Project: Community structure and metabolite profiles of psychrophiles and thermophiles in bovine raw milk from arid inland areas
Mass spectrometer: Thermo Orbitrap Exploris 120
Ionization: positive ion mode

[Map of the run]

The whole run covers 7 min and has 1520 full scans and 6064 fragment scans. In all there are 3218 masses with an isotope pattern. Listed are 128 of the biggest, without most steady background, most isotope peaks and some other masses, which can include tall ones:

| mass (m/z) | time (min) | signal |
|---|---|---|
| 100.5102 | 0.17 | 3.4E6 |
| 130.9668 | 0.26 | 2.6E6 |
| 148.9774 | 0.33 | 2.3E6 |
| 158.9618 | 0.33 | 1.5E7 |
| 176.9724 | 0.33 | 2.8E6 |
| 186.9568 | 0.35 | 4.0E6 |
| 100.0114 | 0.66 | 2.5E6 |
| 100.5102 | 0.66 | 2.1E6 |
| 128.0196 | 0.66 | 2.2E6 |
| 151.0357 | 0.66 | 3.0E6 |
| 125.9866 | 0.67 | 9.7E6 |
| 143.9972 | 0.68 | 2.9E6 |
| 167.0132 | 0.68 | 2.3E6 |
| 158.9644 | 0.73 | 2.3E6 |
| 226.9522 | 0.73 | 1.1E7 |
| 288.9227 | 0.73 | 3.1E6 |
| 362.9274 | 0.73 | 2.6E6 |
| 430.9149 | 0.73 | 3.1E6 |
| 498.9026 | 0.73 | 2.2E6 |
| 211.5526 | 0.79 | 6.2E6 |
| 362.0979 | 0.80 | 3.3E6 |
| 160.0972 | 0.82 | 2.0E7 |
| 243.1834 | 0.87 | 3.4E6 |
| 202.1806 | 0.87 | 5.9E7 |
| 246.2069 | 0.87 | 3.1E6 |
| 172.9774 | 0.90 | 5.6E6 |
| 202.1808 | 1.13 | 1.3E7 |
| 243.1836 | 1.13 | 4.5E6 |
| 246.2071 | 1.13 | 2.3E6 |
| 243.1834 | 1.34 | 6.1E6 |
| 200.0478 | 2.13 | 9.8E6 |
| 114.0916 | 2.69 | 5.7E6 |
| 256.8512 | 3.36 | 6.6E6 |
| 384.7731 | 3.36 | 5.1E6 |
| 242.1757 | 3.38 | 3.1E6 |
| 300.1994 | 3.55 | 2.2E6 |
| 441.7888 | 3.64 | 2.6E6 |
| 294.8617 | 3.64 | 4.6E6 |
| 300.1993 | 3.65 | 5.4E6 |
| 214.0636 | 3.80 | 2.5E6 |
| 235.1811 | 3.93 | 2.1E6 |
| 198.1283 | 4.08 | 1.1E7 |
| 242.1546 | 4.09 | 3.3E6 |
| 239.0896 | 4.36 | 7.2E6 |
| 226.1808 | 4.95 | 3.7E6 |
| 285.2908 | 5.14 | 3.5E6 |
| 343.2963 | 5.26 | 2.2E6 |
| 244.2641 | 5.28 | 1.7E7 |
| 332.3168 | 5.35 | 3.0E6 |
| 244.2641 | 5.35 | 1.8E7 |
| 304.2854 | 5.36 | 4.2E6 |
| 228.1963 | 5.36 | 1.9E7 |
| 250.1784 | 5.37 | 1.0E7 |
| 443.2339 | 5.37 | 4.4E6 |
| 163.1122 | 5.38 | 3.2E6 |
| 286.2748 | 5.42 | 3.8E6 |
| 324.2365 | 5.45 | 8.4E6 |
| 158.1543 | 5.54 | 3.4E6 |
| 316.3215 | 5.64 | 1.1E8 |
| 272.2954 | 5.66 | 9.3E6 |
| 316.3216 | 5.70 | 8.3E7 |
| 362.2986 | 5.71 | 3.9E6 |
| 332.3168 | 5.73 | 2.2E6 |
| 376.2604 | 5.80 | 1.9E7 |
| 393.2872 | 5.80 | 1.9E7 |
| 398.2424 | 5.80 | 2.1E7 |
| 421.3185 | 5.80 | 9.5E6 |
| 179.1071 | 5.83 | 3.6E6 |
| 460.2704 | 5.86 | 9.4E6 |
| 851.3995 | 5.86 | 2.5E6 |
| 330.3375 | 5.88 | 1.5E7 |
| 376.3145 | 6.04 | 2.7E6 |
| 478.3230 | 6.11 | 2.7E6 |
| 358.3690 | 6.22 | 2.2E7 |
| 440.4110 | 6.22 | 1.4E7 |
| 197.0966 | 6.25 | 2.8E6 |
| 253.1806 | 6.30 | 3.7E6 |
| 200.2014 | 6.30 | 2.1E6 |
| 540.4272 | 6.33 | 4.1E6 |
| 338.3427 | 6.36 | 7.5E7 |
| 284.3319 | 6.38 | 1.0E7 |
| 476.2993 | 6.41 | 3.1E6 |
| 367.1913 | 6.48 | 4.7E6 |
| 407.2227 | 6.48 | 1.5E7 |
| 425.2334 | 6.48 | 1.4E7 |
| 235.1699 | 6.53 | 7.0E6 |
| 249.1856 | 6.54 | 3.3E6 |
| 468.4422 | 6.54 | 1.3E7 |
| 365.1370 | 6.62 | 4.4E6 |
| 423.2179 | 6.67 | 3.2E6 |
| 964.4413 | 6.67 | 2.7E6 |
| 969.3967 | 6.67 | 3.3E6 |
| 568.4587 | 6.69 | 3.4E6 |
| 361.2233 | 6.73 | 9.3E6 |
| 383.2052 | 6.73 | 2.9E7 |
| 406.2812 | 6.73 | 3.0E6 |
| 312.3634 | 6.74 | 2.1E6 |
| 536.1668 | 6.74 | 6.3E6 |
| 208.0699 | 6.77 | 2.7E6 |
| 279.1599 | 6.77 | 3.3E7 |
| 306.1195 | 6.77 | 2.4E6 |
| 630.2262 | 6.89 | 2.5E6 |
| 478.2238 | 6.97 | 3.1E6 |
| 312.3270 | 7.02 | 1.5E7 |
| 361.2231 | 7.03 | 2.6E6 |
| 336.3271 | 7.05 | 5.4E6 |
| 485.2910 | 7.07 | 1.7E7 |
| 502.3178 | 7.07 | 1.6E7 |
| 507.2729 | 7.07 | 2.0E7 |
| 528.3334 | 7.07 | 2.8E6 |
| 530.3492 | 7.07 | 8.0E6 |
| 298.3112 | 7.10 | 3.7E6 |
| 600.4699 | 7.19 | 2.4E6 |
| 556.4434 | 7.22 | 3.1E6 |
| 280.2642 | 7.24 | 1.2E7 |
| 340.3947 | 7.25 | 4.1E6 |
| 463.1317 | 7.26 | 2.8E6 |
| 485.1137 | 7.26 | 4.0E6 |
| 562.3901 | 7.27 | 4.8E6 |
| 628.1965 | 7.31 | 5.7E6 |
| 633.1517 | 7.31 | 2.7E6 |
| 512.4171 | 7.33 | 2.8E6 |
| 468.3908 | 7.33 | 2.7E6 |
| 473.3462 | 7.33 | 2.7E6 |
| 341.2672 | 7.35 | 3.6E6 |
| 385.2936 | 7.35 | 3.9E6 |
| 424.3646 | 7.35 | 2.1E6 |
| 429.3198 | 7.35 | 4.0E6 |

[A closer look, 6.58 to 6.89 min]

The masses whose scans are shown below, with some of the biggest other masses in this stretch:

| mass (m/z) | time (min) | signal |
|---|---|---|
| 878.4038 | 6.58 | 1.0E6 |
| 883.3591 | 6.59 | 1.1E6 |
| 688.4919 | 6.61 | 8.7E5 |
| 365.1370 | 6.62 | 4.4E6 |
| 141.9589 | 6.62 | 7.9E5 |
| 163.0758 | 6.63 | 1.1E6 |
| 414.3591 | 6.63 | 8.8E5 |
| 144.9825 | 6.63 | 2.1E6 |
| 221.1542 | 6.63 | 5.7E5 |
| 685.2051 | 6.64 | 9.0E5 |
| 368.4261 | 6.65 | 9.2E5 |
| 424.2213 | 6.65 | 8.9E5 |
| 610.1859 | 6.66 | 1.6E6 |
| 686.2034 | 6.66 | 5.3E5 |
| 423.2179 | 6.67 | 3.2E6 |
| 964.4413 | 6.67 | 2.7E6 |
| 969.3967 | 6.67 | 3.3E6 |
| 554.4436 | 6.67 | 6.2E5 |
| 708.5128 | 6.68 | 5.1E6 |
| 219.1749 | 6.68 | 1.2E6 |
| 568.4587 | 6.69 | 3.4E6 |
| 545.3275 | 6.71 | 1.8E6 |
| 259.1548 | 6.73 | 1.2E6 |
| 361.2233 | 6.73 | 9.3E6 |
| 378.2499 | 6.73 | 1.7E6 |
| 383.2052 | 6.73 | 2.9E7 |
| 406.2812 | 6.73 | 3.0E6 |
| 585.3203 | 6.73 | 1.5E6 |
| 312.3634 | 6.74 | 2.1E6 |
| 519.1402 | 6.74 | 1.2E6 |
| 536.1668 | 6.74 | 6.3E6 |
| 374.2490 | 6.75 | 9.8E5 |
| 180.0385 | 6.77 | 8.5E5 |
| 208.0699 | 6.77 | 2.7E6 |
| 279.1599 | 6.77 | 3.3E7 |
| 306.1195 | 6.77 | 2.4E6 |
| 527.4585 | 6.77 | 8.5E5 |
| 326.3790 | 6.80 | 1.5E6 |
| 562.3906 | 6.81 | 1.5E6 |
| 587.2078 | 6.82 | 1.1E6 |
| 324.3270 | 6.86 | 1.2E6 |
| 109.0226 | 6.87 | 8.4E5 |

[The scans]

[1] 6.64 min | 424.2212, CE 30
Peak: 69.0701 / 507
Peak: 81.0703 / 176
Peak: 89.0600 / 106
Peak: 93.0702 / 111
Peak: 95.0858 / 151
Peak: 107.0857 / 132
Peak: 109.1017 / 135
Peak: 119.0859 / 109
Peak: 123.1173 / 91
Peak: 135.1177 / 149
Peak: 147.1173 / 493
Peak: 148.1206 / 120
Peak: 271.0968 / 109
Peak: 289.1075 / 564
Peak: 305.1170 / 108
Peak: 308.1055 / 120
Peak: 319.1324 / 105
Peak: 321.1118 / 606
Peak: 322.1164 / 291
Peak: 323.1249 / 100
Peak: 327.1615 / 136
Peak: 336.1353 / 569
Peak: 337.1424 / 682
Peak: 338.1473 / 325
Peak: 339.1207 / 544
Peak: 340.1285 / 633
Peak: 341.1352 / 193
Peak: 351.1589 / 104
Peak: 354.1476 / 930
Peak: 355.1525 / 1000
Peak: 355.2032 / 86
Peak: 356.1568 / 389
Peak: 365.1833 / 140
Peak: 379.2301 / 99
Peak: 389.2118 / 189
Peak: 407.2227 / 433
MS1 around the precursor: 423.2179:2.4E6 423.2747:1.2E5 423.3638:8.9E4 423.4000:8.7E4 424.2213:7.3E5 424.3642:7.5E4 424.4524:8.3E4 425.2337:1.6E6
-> Composition C26H31O5+; not identified further. The selected precursor is its M+1 isotope peak.

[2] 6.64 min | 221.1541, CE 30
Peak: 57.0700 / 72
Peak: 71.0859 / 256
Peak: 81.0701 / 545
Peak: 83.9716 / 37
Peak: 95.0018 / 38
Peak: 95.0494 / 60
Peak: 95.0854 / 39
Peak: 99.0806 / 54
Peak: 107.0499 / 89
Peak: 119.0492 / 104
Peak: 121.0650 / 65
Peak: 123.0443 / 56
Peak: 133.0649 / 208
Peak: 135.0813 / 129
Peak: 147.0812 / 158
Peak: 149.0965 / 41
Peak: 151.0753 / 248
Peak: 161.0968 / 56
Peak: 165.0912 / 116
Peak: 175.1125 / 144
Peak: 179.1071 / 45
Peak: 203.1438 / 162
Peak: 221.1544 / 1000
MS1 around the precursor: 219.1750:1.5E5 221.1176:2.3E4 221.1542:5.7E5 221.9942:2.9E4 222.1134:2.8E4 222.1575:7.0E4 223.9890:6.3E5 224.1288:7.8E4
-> Composition C14H21O2+; not identified further. Estimated probability 1.00.
Fragment ions: 57.0700 C4H9+ loss of C10H12O2 | 71.0859 C5H11+ loss of C9H10O2 | 81.0701 C6H9+ loss of C8H12O2 | 95.0494 C6H7O+ loss of C8H14O | 95.0854 C7H11+ loss of C7H10O2 | 99.0806 C6H11O+ loss of C8H10O | 107.0499 C7H7O+ loss of C7H14O | 119.0492 C8H7O+ loss of C6H14O | 121.0650 C8H9O+ loss of C6H12O | 123.0443 C7H7O2+ loss of C7H14 | 133.0649 C9H9O+ loss of C5H12O | 135.0813 C9H11O+ loss of C5H10O | 147.0812 C10H11O+ loss of C4H10O | 149.0965 C10H13O+ loss of C4H8O | 151.0753 C9H11O2+ loss of C5H10 | 161.0968 C11H13O+ loss of C3H8O | 165.0912 C10H13O2+ loss of C4H8 | 175.1125 C12H15O+ loss of C2H6O | 179.1071 C11H15O2+ loss of C3H6 | 203.1438 C14H19O+ loss of H2O | 221.1544 precursor

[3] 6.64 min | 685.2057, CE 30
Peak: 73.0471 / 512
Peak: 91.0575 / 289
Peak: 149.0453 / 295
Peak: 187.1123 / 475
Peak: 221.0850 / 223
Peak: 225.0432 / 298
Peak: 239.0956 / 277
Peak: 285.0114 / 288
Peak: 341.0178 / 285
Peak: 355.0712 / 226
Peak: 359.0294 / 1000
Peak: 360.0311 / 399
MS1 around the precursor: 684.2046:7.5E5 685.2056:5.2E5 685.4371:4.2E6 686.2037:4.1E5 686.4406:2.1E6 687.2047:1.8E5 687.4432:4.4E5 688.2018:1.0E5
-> Likely siloxane background ion. Estimated probability 0.95. The spectrum may be mixed.

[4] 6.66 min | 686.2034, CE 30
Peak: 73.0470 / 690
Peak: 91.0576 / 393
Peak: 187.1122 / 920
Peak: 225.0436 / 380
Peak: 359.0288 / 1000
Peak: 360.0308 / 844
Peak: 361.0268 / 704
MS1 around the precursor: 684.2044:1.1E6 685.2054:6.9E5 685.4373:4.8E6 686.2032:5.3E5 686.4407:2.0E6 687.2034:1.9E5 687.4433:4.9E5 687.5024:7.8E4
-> Likely siloxane background ion. Estimated probability 0.95. The spectrum may be mixed.

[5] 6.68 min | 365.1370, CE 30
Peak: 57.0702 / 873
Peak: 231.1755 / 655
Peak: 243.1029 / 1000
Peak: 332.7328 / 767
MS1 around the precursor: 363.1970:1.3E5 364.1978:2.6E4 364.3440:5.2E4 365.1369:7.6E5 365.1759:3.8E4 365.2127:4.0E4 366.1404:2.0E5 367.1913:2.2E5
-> Ion C20H22NaO5+, likely [M+Na]+ of C20H22O5; structure open. A better scan would help confirm this. Estimated probability 0.89.
Fragment ions: 57.0702 C4H9+ | 243.1029 C15H15O3+ loss of C5H7NaO2

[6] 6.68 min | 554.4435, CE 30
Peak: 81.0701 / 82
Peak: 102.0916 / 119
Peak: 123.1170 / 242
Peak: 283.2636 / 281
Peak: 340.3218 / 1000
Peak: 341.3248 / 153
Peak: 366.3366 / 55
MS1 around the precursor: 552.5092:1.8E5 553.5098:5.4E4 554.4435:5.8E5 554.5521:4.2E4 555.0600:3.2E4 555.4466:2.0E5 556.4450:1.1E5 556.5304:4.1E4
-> Composition C32H60NO6+; not identified further. Estimated probability 0.96.
Fragment ions: 81.0701 C6H9+ | 102.0916 C5H12NO+ | 123.1170 C9H15+ | 283.2636 C18H35O2+ | 340.3218 C21H42NO2+ | 366.3366 C23H44NO2+ loss of C9H16O4

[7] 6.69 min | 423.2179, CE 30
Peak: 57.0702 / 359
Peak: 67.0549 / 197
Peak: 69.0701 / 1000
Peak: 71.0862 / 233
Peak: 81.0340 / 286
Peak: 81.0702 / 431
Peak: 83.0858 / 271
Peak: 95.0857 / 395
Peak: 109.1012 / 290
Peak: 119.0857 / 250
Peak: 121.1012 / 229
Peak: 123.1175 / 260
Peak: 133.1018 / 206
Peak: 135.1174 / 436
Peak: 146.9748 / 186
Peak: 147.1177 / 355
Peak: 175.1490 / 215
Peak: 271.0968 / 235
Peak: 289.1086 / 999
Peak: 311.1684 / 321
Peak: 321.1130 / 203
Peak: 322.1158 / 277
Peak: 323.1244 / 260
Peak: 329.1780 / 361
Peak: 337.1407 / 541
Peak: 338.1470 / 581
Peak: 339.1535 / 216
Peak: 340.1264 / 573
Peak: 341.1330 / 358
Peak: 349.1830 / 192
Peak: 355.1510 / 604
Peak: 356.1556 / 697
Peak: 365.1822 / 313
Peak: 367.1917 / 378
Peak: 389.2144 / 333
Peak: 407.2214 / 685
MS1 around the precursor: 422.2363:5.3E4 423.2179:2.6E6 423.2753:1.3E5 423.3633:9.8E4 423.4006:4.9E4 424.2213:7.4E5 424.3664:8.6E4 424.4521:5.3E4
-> Composition C26H31O5+; not identified further. A better scan would help confirm this. Estimated probability 0.91.
Fragment ions: 57.0702 C4H9+ | 67.0549 C5H7+ | 69.0701 C5H9+ | 71.0862 C5H11+ | 81.0340 C5H5O+ | 81.0702 C6H9+ | 83.0858 C6H11+ | 95.0857 C7H11+ | 109.1012 C8H13+ | 119.0857 C9H11+ | 121.1012 C9H13+ | 123.1175 C9H15+ | 133.1018 C10H13+ | 135.1174 C10H15+ | 147.1177 C11H15+ | 175.1490 C13H19+ | 271.0968 C16H15O4+ loss of C10H16O | 289.1086 C16H17O5+ loss of C10H14 | 321.1130 C20H17O4+ loss of C6H14O | 367.1917 C23H27O4+ loss of C3H4O

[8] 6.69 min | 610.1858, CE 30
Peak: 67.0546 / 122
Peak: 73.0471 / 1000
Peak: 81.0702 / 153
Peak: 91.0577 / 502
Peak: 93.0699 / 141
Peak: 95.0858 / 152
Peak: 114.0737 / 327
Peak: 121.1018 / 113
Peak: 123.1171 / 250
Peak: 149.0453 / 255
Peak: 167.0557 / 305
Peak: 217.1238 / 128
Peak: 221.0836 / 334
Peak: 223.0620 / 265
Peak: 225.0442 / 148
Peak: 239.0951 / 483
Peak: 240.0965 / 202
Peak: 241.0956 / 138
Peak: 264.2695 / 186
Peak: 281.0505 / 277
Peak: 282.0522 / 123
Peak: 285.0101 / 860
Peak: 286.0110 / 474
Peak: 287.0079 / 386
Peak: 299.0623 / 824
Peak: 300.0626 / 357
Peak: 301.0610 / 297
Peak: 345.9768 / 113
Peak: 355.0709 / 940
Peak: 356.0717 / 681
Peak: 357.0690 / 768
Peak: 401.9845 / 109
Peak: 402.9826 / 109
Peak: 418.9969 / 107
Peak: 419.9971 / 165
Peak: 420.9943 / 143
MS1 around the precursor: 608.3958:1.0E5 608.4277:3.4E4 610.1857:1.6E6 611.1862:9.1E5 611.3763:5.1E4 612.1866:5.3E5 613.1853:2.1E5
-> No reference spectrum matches. Formula: undetermined. Fragments with one fitting formula: 149.0453 C5H9O5+, 123.1171 C9H15+, 121.1018 C9H13+, 95.0858 C7H11+, 93.0699 C7H9+, 81.0702 C6H9+, 67.0546 C5H7+.

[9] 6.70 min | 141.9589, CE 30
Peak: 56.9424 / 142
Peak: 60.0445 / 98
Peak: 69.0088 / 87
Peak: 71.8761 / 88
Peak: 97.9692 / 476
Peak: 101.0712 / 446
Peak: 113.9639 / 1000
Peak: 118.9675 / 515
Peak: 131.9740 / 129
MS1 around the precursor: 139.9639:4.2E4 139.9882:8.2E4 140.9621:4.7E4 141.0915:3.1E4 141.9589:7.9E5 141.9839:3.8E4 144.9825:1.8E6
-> Likely inorganic or metal-containing ion. Estimated probability 0.80.

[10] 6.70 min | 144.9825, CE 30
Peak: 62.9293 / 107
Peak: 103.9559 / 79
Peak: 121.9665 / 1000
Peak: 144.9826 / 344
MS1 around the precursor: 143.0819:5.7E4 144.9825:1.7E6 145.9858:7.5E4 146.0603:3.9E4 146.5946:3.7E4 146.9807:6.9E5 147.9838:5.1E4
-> Likely inorganic or metal-containing ion. Estimated probability 0.80.

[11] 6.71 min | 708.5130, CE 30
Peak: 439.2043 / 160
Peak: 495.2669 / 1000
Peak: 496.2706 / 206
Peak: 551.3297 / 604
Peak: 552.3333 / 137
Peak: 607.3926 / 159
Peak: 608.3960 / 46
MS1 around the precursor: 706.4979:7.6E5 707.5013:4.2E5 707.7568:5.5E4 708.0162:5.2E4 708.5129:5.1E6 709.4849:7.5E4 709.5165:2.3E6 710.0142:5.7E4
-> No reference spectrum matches. Candidate ion formulas, none certain: C44H71NO4P+ 0.28.

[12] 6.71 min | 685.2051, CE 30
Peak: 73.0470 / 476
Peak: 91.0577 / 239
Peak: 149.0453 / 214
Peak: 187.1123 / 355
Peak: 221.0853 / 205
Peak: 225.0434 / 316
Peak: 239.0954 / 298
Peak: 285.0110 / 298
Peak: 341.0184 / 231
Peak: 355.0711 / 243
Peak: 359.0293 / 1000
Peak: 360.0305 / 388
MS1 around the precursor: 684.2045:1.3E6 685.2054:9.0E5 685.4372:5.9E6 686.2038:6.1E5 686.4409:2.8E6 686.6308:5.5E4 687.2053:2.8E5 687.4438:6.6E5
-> Likely siloxane background ion. Estimated probability 0.95. The spectrum may be mixed.

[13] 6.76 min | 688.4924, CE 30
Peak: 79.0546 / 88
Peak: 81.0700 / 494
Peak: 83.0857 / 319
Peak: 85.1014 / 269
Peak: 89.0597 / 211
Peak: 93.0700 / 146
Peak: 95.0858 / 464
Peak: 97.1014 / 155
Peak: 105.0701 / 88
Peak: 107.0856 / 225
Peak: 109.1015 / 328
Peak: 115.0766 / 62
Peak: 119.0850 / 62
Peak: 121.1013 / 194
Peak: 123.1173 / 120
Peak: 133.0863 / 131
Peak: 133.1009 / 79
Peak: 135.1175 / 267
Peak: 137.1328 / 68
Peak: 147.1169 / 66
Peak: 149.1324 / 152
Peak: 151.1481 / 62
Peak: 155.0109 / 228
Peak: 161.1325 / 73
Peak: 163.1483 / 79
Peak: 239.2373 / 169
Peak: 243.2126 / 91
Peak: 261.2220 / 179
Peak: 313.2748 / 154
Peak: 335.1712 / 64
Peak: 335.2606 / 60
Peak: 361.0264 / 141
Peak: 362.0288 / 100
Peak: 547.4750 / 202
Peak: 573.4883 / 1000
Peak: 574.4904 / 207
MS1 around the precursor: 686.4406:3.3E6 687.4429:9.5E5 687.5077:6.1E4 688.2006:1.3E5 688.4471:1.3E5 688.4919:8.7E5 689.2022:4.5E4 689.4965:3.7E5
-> Composition C37H71NO8P+; not identified further. Estimated probability 0.97. Class: Glycerophospholipids.
Fragment ions: 79.0546 C6H7+ | 81.0700 C6H9+ | 83.0857 C6H11+ | 85.1014 C6H13+ | 93.0700 C7H9+ | 95.0858 C7H11+ | 97.1014 C7H13+ | 105.0701 C8H9+ | 107.0856 C8H11+ | 109.1015 C8H13+ | 115.0766 C6H11O2+ | 119.0850 C9H11+ | 121.1013 C9H13+ | 123.1173 C9H15+ | 133.1009 C10H13+ | 135.1175 C10H15+ | 137.1328 C10H17+ | 147.1169 C11H15+ | 149.1324 C11H17+ | 151.1481 C11H19+ | 155.0109 C3H8O5P+ | 161.1325 C12H17+ | 163.1483 C12H19+ | 239.2373 C16H31O+ | 261.2220 C18H29O+ | 313.2748 C19H37O3+ | 547.4750 C35H63O4+ loss of C2H8NO4P

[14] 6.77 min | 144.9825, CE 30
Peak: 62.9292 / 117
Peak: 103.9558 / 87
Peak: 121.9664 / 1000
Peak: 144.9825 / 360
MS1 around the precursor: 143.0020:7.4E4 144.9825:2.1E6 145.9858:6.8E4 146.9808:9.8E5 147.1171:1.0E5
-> Likely inorganic or metal-containing ion. Estimated probability 0.80.

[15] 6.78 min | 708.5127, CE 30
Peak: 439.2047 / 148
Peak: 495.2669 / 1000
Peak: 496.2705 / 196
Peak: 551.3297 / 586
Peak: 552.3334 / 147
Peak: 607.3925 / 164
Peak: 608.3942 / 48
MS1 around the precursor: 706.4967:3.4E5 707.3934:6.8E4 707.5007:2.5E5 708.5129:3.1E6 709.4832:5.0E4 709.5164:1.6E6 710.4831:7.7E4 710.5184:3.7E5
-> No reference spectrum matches. Candidate ion formulas, none certain: C44H71NO4P+ 0.13.

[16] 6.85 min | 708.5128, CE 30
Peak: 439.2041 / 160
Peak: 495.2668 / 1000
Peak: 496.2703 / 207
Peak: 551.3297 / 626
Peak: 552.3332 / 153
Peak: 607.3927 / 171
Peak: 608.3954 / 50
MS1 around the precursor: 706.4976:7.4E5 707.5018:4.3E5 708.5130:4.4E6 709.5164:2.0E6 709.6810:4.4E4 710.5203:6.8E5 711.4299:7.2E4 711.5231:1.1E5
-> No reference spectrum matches. Candidate ion formulas, none certain: C44H71NO4P+ 0.28.

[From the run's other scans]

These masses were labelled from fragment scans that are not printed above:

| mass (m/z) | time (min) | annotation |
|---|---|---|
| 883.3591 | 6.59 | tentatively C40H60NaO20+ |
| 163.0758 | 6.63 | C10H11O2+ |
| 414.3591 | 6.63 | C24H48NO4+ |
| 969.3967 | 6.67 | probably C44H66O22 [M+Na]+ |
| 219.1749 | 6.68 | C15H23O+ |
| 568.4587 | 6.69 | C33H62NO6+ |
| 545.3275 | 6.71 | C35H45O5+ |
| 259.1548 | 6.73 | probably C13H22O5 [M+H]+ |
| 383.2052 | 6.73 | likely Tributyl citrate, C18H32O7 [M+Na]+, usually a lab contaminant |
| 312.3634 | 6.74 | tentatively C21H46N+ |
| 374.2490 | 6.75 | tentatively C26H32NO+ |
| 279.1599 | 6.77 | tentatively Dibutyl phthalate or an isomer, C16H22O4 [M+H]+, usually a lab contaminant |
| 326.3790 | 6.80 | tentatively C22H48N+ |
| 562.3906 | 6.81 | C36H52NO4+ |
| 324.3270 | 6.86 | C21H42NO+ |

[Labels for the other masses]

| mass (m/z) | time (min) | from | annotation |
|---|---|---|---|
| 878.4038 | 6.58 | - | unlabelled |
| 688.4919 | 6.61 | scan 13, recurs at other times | C37H71NO8P+ (perhaps background, or a peak's tail) |
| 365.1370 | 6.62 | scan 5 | probably C20H22O5 [M+Na]+ |
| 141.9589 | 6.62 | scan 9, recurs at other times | probably an inorganic or metal-containing ion (perhaps background, or a peak's tail) |
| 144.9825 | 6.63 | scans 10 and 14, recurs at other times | probably an inorganic or metal-containing ion (perhaps background, or a peak's tail) |
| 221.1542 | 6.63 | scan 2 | C14H21O2+ |
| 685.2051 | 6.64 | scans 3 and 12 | probably a siloxane background ion |
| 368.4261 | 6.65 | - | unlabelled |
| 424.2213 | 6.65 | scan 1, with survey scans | probably an isotope peak of 423.2179 |
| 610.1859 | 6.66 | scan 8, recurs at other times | unlabelled (perhaps background, or a peak's tail) |
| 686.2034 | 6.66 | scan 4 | probably a siloxane background ion |
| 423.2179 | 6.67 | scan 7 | probably C26H31O5+ |
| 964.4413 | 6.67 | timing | probably [M+NH4]+ of the molecule that gives 969.3967 (C44H66O22) |
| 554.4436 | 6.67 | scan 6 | C32H60NO6+ |
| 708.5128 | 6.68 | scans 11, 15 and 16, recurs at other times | unlabelled (perhaps background, or a peak's tail) |
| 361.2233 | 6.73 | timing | probably [M+H]+ of the molecule that gives 383.2052 (likely Tributyl citrate), usually a lab contaminant |
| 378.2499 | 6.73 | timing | probably [M+NH4]+ of the molecule that gives 383.2052 (likely Tributyl citrate), usually a lab contaminant |
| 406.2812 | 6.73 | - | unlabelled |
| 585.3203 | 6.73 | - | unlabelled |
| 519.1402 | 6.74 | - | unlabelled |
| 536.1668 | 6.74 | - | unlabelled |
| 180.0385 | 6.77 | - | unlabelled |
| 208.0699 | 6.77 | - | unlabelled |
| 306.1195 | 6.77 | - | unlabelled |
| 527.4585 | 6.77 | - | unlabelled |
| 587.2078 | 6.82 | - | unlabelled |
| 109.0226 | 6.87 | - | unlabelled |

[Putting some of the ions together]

- At 6.67 min, 2 masses probably come from one molecule, C44H66O22: 969.3967 [M+Na]+ and 964.4413 [M+NH4]+.
- At 6.73 min, 3 masses probably come from one molecule, likely Tributyl citrate (C18H32O7), usually a lab contaminant: 383.2052 [M+Na]+, 361.2233 [M+H]+ and 378.2499 [M+NH4]+.